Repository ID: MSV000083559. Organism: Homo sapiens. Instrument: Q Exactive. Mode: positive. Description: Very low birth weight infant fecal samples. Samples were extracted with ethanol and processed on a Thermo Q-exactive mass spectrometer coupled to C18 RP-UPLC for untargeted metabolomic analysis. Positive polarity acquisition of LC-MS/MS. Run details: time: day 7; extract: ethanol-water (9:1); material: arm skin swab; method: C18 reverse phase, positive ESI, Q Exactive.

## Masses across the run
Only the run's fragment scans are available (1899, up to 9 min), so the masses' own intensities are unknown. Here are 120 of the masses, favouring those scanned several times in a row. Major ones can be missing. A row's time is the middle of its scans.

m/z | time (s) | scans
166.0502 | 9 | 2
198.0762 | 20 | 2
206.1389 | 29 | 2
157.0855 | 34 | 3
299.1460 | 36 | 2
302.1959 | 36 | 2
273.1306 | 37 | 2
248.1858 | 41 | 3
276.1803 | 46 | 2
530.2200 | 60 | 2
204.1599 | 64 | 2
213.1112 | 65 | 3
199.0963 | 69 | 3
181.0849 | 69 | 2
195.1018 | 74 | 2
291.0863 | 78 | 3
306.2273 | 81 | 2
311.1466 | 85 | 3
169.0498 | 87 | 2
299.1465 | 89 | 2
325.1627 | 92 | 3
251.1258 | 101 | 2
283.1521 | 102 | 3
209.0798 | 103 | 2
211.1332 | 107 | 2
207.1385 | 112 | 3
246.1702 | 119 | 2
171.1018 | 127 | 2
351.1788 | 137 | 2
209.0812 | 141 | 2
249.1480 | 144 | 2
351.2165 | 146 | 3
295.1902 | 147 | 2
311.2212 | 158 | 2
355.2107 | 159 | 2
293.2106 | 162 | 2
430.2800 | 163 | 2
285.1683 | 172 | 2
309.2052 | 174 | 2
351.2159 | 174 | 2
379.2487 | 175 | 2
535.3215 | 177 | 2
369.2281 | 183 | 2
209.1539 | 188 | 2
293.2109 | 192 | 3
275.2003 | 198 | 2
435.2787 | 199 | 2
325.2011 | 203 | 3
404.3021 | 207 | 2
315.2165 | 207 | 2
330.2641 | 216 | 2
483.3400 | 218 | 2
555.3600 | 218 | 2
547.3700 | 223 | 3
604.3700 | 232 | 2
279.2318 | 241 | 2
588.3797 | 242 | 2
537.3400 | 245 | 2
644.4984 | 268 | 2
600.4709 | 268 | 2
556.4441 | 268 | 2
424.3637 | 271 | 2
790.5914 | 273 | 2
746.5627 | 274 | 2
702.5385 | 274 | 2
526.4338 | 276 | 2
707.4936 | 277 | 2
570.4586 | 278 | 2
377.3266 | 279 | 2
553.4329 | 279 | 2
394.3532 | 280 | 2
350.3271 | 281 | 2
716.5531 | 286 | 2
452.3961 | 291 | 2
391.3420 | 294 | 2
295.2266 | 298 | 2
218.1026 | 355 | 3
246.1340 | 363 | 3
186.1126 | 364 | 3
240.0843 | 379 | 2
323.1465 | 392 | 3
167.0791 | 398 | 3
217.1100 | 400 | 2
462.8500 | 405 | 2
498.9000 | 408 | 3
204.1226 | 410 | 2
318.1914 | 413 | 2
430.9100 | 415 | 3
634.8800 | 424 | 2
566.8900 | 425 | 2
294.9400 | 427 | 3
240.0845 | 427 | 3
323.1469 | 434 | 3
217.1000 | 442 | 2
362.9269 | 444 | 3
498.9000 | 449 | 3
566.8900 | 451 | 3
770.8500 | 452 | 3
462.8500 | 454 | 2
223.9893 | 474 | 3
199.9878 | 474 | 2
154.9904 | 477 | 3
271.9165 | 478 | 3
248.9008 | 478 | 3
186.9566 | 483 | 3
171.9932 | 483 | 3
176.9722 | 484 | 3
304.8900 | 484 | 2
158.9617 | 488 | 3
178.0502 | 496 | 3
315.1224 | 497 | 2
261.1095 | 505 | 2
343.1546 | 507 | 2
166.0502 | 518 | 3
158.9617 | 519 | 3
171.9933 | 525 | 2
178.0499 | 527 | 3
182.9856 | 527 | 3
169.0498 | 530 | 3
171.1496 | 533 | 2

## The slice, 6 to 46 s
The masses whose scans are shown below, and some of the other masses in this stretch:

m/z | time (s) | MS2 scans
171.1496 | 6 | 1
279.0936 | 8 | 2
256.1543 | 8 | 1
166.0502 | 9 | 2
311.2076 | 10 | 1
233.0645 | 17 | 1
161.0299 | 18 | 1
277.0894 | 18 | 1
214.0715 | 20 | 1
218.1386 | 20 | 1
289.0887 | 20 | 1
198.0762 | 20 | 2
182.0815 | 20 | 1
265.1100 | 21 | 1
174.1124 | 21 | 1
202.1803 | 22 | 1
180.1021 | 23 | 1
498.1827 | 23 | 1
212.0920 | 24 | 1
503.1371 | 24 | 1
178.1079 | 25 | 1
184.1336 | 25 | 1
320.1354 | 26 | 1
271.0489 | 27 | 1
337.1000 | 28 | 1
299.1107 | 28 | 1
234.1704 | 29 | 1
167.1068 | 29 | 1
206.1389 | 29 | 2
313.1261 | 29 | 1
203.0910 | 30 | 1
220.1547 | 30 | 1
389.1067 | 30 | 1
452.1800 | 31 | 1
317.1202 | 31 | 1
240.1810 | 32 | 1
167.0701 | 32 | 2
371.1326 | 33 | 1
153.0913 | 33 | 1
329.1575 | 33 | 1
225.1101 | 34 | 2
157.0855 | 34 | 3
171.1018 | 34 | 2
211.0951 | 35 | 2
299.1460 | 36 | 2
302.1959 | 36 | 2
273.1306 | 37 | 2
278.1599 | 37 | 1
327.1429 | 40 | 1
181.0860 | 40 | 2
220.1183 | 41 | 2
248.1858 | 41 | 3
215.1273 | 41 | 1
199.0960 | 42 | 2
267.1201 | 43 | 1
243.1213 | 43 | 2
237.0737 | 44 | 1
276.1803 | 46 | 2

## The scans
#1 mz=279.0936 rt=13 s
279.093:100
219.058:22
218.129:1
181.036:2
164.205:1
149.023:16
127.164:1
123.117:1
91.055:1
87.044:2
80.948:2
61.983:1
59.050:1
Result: Ion formula C18H16OP+; adduct and structure open.

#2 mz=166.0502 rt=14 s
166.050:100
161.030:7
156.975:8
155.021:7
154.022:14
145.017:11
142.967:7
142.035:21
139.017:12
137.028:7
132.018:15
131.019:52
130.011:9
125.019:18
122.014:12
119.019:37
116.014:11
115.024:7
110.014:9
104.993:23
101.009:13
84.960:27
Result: Ion formula probably C8H8NO3+. This scan alone may not settle the call. Some main peaks are unassigned, so the spectrum may be mixed.

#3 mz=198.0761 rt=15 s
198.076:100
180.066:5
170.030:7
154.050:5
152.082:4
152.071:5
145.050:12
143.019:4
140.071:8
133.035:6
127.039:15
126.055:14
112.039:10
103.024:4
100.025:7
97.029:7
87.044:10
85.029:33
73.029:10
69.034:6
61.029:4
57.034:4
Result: Formula C9H11NO4 ([M+H]+), rings plus double bonds: 5. No structure assigned.
Annotated peaks: 57.034 = C3H5O+ (C6H7NO3 lost); 61.029 = C2H5O2+ (C7H7NO2 lost); 69.034 = C4H5O+ (C5H7NO3 lost); 73.029 = C3H5O2+ (C6H7NO2 lost); 85.029 = C4H5O2+ (C5H7NO2 lost); 87.044 = C4H7O2+ (C5H5NO2 lost); 97.029 = C5H5O2+ (C4H7NO2 lost); 112.039 = C5H6NO2+ (C4H6O2 lost); 126.055 = C6H8NO2+ (C3H4O2 lost); 127.039 = C6H7O3+ (C3H5NO lost); 140.071 = C7H10NO2+ (C2H2O2 lost); 145.050 = C6H9O4+ (C3H3N lost); 152.071 = C8H10NO2+ (CH2O2 lost); 154.050 = C7H8NO3+ (C2H4O lost); 180.066 = C9H10NO3+ (H2O lost); 198.076 = precursor

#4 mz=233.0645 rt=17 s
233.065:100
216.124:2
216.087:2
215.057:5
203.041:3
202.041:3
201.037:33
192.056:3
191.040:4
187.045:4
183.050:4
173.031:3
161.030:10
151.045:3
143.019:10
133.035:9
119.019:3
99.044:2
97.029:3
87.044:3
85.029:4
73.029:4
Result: Likely formula C7H14O7 ([M+Na]+, ion C7H14NaO7+). Likely class: Organooxygen compounds.
Annotated peaks: 73.029 = C3H5O2+ (C4H9NaO5 lost); 85.029 = C4H5O2+; 87.044 = C4H7O2+ (C3H7NaO5 lost); 97.029 = C5H5O2+; 99.044 = C5H7O2+; 183.050 = C5H11O7+ (C2H3Na lost); 201.037 = C6H10NaO6+ (CH4O lost); 233.065 = precursor

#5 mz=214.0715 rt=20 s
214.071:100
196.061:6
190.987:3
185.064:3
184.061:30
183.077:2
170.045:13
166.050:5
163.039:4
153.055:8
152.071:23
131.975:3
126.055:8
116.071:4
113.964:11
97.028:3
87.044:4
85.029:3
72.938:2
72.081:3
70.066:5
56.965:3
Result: Ion formula C9H12NO5+; adduct and structure open.
Annotated peaks: 70.066 = C4H8N+ (C5H4O5 lost); 85.029 = C4H5O2+ (C5H7NO3 lost); 87.044 = C4H7O2+ (C5H5NO3 lost); 97.028 = C5H5O2+ (C4H7NO3 lost); 116.071 = C5H10NO2+ (C4H2O3 lost); 126.055 = C6H8NO2+ (C3H4O3 lost); 152.071 = C8H10NO2+ (CH2O3 lost); 153.055 = C8H9O3+ (CH3NO2 lost); 166.050 = C8H8NO3+ (CH4O2 lost); 170.045 = C7H8NO4+ (C2H4O lost); 184.061 = C8H10NO4+ (CH2O lost); 196.061 = C9H10NO4+ (H2O lost); 214.071 = precursor

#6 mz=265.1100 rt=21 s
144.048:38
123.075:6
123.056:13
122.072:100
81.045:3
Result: Ion formula C12H17N4OS+; adduct and structure open.
Annotated peaks: 122.072 = C6H8N3+ (C6H9NOS lost); 123.056 = C6H7N2O+ (C6H10N2S lost); 144.048 = C6H10NOS+ (C6H7N3 lost)

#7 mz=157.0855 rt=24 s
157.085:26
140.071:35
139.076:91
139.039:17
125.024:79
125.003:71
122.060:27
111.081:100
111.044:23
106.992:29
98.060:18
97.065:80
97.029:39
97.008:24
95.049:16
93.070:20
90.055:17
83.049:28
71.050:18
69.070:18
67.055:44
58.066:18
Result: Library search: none. No confident formula. Neutral losses: H2O to 139.076, CH2O2 to 111.081, C2H6O to 111.044, C2H4O2 to 97.065. By mass alone: 93.070 C7H9+, 90.055 C3H8NO2+, 69.070 C5H9+, 67.055 C5H7+.

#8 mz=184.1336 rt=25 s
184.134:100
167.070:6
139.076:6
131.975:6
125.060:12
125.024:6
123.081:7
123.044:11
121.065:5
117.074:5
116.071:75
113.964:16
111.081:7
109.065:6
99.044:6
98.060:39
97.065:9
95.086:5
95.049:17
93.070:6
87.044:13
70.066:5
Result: Likely formula C10H17NO2 ([M+H]+, ion C10H18NO2+).
Annotated peaks: 70.066 = C4H8N+ (C6H10O2 lost); 87.044 = C4H7O2+ (C6H11N lost); 93.070 = C7H9+ (C3H9NO2 lost); 95.049 = C6H7O+ (C4H11NO lost); 95.086 = C7H11+ (C3H7NO2 lost); 97.065 = C6H9O+ (C4H9NO lost); 98.060 = C5H8NO+ (C5H10O lost); 99.044 = C5H7O2+ (C5H11N lost); 109.065 = C7H9O+ (C3H9NO lost); 111.081 = C7H11O+ (C3H7NO lost); 116.071 = C5H10NO2+ (C5H8 lost); 121.065 = C8H9O+; 125.060 = C7H9O2+ (C3H9N lost); 139.076 = C8H11O2+ (C2H7N lost); 184.134 = precursor

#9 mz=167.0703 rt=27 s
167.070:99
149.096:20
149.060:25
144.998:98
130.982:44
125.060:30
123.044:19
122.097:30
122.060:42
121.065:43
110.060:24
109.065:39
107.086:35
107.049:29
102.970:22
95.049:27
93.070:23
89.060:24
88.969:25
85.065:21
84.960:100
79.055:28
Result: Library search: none. No confident formula. Neutral losses: H2O to 149.060, C2H2O to 125.060, CH2O2 to 121.065, C2H4O2 to 107.049. By mass alone: 107.086 C8H11+, 93.070 C7H9+, 89.060 C4H9O2+, 79.055 C6H7+.

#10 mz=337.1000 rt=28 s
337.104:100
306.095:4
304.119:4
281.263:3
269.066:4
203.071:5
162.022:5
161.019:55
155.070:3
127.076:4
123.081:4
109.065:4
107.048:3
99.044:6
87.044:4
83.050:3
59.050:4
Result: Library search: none. Formula candidates: C13H18N2NaO7+, score 0.09. By mass alone: 87.044 C4H7O2+, 59.050 C3H7O+.

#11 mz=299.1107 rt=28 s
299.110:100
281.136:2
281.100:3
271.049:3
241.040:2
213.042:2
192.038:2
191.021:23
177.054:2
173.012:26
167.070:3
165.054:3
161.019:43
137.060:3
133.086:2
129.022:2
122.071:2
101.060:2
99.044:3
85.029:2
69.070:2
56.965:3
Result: Ion formula probably C12H20NaO7+. This ion alone may not settle the call.

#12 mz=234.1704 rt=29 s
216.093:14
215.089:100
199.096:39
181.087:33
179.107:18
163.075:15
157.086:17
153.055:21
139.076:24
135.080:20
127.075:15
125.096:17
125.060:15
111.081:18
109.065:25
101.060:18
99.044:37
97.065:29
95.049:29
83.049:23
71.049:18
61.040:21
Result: Likely formula C11H20O4 ([M+NH4]+, ion C11H24NO4+).
Annotated peaks: 71.049 = C4H7O+ (C7H17NO3 lost); 83.049 = C5H7O+; 95.049 = C6H7O+; 97.065 = C6H9O+; 99.044 = C5H7O2+; 101.060 = C5H9O2+ (C6H15NO2 lost); 109.065 = C7H9O+; 111.081 = C7H11O+; 125.060 = C7H9O2+; 127.075 = C7H11O2+; 139.076 = C8H11O2+; 157.086 = C8H13O3+

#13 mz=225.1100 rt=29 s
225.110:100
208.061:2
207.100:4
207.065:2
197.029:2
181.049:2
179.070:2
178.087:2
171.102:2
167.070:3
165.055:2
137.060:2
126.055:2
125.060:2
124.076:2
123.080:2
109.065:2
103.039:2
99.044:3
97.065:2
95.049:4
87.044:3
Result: Likely formula C10H18O4 ([M+Na]+, ion C10H18NaO4+). This scan alone may not settle the call.
Annotated peaks: 87.044 = C4H7O2+ (C6H11NaO2 lost); 95.049 = C6H7O+; 97.065 = C6H9O+ (C4H9NaO3 lost); 99.044 = C5H7O2+ (C5H11NaO2 lost); 103.039 = C4H7O3+ (C6H11NaO lost); 109.065 = C7H9O+; 125.060 = C7H9O2+; 137.060 = C8H9O2+; 171.102 = C9H15O3+ (CH3NaO lost); 181.049 = C7H10NaO4+ (C3H8 lost); 207.100 = C10H16NaO3+ (H2O lost); 225.110 = precursor

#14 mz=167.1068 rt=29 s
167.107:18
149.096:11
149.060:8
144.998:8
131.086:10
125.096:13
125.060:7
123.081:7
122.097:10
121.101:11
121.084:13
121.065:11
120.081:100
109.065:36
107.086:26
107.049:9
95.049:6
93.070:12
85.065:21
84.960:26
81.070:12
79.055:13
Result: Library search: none. No confident formula. Neutral losses: 2 H2O to 131.086, C2H6O to 121.065, C2H4O2 to 107.086. By mass alone: 120.081 C8H10N+, 107.086 C8H11+, 93.070 C7H9+, 81.070 C6H9+, 79.055 C6H7+.

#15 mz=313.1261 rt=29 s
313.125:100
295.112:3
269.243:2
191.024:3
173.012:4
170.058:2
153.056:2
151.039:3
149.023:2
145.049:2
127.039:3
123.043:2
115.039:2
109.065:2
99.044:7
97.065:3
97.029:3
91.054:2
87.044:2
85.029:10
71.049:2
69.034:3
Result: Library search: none. No confident formula. By mass alone: 87.044 C4H7O2+, 85.029 C4H5O2+.

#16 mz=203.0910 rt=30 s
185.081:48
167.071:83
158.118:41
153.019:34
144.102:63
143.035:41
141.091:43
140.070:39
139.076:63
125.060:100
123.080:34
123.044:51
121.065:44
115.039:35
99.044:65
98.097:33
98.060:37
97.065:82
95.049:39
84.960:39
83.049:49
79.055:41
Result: Ion formula probably C9H15O5+.
Annotated peaks: 79.055 = C6H7+ (C3H8O5 lost); 83.049 = C5H7O+ (C4H8O4 lost); 95.049 = C6H7O+ (C3H8O4 lost); 97.065 = C6H9O+ (C3H6O4 lost); 99.044 = C5H7O2+ (C4H8O3 lost); 115.039 = C5H7O3+ (C4H8O2 lost); 121.065 = C8H9O+; 123.044 = C7H7O2+; 125.060 = C7H9O2+ (C2H6O3 lost); 139.076 = C8H11O2+ (CH2O2 + H2O lost); 141.091 = C8H13O2+ (CH2O3 lost); 143.035 = C6H7O4+ (C3H8O lost); 167.071 = C9H11O3+ (2 H2O lost); 185.081 = C9H13O4+ (H2O lost)

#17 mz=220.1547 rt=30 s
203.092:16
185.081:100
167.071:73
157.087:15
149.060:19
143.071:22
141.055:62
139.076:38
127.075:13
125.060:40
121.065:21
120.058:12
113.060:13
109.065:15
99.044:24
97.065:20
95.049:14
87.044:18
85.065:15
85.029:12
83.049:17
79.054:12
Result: Elutes with scan 13, and the two masses fit one molecule, C10H18O4, as [M+Na]+ there and [M+NH4]+ here. That would make the ion C10H22NO4+.
Annotated peaks: 79.054 = C6H7+; 83.049 = C5H7O+; 85.029 = C4H5O2+; 85.065 = C5H9O+ (C5H13NO3 lost); 87.044 = C4H7O2+ (C6H15NO2 lost); 95.049 = C6H7O+; 97.065 = C6H9O+; 99.044 = C5H7O2+; 109.065 = C7H9O+; 113.060 = C6H9O2+; 121.065 = C8H9O+; 125.060 = C7H9O2+; 127.075 = C7H11O2+; 139.076 = C8H11O2+; 143.071 = C7H11O3+; 157.087 = C8H13O3+

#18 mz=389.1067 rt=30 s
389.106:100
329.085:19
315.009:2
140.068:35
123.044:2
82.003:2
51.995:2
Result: Ion formula probably C14H22NaO11+. This ion alone may not settle the call.

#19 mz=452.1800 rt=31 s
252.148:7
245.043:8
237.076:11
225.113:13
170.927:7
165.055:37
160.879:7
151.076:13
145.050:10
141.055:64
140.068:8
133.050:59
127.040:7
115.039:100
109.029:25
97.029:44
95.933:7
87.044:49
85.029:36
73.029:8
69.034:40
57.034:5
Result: [M+NH4]+ of C18H26O12; a weak lead is COc1cc(OC2OC(COC3OCC(O)(CO)C3O)C(O)C(O)C2O)ccc1O or something close to it.
Possible structures for C18H26O12 [M+NH4]+ (probability): COc1cc(OC2OC(COC3OCC(O)(CO)C3O)C(O)C(O)C2O)ccc1O, p=0.32; COc1cc(OC2OC(CO)C(O)C(O)C2OC2OCC(O)(CO)C2O)ccc1O, p=0.05; other, p=0.63
Annotated peaks: 57.034 = C3H5O+; 69.034 = C4H5O+; 73.029 = C3H5O2+; 85.029 = C4H5O2+; 87.044 = C4H7O2+; 97.029 = C5H5O2+; 109.029 = C6H5O2+; 115.039 = C5H7O3+; 127.040 = C6H7O3+; 133.050 = C5H9O4+; 141.055 = C7H9O3+; 145.050 = C6H9O4+; 151.076 = C9H11O2+; 165.055 = C9H9O3+; 225.113 = C12H17O4+; 237.076 = C12H13O5+; 245.043 = C13H9O5+

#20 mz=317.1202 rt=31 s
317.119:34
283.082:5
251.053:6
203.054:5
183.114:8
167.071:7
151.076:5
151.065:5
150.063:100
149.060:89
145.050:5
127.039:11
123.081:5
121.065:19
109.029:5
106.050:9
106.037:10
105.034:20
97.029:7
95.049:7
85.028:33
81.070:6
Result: Likely formula C12H22O8 ([M+Na]+, ion C12H22NaO8+). This scan alone may not settle the call.
Annotated peaks: 81.070 = C6H9+; 85.028 = C4H5O2+; 95.049 = C6H7O+; 97.029 = C5H5O2+; 105.034 = C7H5O+; 109.029 = C6H5O2+; 121.065 = C8H9O+; 127.039 = C6H7O3+; 145.050 = C6H9O4+ (C6H13NaO4 lost); 149.060 = C9H9O2+; 151.076 = C9H11O2+; 167.071 = C9H11O3+; 317.119 = precursor

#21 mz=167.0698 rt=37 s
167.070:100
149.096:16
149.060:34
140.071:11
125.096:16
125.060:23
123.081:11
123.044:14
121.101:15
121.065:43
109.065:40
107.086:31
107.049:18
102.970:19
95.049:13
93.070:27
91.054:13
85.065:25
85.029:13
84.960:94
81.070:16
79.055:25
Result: Ion formula C9H11O3+; adduct and structure open.
Annotated peaks: 79.055 = C6H7+ (C3H4O3 lost); 81.070 = C6H9+ (C3H2O3 lost); 85.029 = C4H5O2+ (C5H6O lost); 85.065 = C5H9O+ (C4H2O2 lost); 91.054 = C7H7+ (C2H4O3 lost); 93.070 = C7H9+ (C2H2O3 lost); 95.049 = C6H7O+ (C3H4O2 lost); 107.049 = C7H7O+ (C2H4O2 lost); 109.065 = C7H9O+ (C2H2O2 lost); 121.065 = C8H9O+ (CH2O2 lost); 123.044 = C7H7O2+ (C2H4O lost); 125.060 = C7H9O2+ (C2H2O lost); 149.060 = C9H9O2+ (H2O lost); 167.070 = precursor

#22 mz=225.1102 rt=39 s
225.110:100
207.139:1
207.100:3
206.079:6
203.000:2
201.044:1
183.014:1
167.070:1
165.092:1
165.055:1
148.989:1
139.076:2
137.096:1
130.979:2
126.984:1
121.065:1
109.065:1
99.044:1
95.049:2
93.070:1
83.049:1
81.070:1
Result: Likely formula C10H18O4 ([M+Na]+, ion C10H18NaO4+).

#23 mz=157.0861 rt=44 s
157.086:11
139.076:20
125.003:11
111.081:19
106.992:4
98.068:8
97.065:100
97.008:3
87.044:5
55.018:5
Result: Likely formula C8H12O3 ([M+H]+, ion C8H13O3+).
Possible structures for C8H12O3 [M+H]+ (probability): 6-(2-oxopropyl)oxan-2-one, CC(=O)CC1CCCC(=O)O1, p=0.14; 5-butanoyloxolan-2-one, CCCC(=O)C1CCC(=O)O1, p=0.08; 3-(3-oxobutyl)oxolan-2-one, CC(=O)CCC1CCOC1=O, p=0.04; other, p=0.74
Annotated peaks: 55.018 = C3H3O+ (C5H10O2 lost); 87.044 = C4H7O2+ (C4H6O lost); 97.065 = C6H9O+ (C2H4O2 lost); 111.081 = C7H11O+ (CH2O2 lost); 139.076 = C8H11O2+ (H2O lost); 157.086 = precursor

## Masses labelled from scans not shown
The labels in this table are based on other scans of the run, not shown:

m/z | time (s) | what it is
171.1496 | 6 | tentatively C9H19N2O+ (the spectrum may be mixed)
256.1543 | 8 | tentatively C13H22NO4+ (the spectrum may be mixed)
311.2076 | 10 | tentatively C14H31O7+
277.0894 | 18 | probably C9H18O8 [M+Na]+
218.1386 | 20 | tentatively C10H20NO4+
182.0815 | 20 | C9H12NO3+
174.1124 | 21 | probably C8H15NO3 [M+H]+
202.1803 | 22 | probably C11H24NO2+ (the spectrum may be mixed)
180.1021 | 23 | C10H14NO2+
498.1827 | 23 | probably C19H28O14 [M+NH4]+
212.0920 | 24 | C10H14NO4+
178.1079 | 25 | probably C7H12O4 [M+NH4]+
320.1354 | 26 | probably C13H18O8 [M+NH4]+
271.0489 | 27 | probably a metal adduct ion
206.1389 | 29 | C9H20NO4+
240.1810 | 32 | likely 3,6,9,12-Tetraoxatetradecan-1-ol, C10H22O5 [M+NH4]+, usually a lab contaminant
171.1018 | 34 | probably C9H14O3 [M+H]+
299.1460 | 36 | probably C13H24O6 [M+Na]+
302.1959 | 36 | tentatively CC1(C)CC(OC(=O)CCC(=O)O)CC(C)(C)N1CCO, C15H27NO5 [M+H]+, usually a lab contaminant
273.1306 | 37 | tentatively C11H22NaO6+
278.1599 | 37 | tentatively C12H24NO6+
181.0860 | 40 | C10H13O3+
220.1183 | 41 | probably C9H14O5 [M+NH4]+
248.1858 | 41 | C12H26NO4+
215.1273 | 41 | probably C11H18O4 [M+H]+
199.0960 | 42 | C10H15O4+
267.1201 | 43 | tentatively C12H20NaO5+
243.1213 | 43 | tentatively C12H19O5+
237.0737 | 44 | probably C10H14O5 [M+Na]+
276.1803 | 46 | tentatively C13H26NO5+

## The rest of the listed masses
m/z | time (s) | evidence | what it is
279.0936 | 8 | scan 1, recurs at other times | probably C18H16OP+ (perhaps background, or a peak's tail)
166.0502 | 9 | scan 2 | tentatively C8H8NO3+ (the spectrum may be mixed)
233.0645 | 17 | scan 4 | probably C7H14O7 [M+Na]+
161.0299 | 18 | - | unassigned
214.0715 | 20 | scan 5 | C9H12NO5+
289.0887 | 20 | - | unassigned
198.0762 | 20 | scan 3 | probably C9H11NO4 [M+H]+
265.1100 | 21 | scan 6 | C12H17N4OS+
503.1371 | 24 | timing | probably [M+Na]+ of the molecule that gives 498.1827 (C19H28O14)
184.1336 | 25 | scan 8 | probably C10H17NO2 [M+H]+
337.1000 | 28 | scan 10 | unassigned
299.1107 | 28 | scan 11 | tentatively C12H20NaO7+
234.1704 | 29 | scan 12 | probably C11H20O4 [M+NH4]+
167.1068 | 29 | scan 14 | unassigned
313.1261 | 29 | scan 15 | unassigned
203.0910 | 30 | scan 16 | tentatively C9H15O5+
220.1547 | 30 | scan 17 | probably C10H18O4 [M+NH4]+
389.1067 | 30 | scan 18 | tentatively C14H22NaO11+
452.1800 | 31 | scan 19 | tentatively COc1cc(OC2OC(COC3OCC(O)(CO)C3O)C(O)C(O)C2O)ccc1O or an isomer, C18H26O12 [M+NH4]+
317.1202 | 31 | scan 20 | probably C12H22O8 [M+Na]+
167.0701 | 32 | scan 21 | C9H11O3+
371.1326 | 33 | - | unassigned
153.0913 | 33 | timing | probably [M+H-H2O]+ of the molecule that gives 171.1018 (C9H14O3)
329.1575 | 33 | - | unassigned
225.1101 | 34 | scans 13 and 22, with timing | probably [M+Na]+ of the molecule that gives 220.1547 (C10H18O4)
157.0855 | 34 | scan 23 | probably C8H12O3 [M+H]+
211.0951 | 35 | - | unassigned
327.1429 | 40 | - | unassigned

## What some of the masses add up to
- At 23 s, 2 masses probably come from one molecule, C19H28O14: 498.1827 [M+NH4]+ and 503.1371 [M+Na]+.
- At 30 s, 2 masses probably come from one molecule, C10H18O4: 220.1547 [M+NH4]+ and 225.1101 [M+Na]+.
- At 34 s, 2 masses probably come from one molecule, C9H14O3: 171.1018 [M+H]+ and 153.0913 [M+H-H2O]+.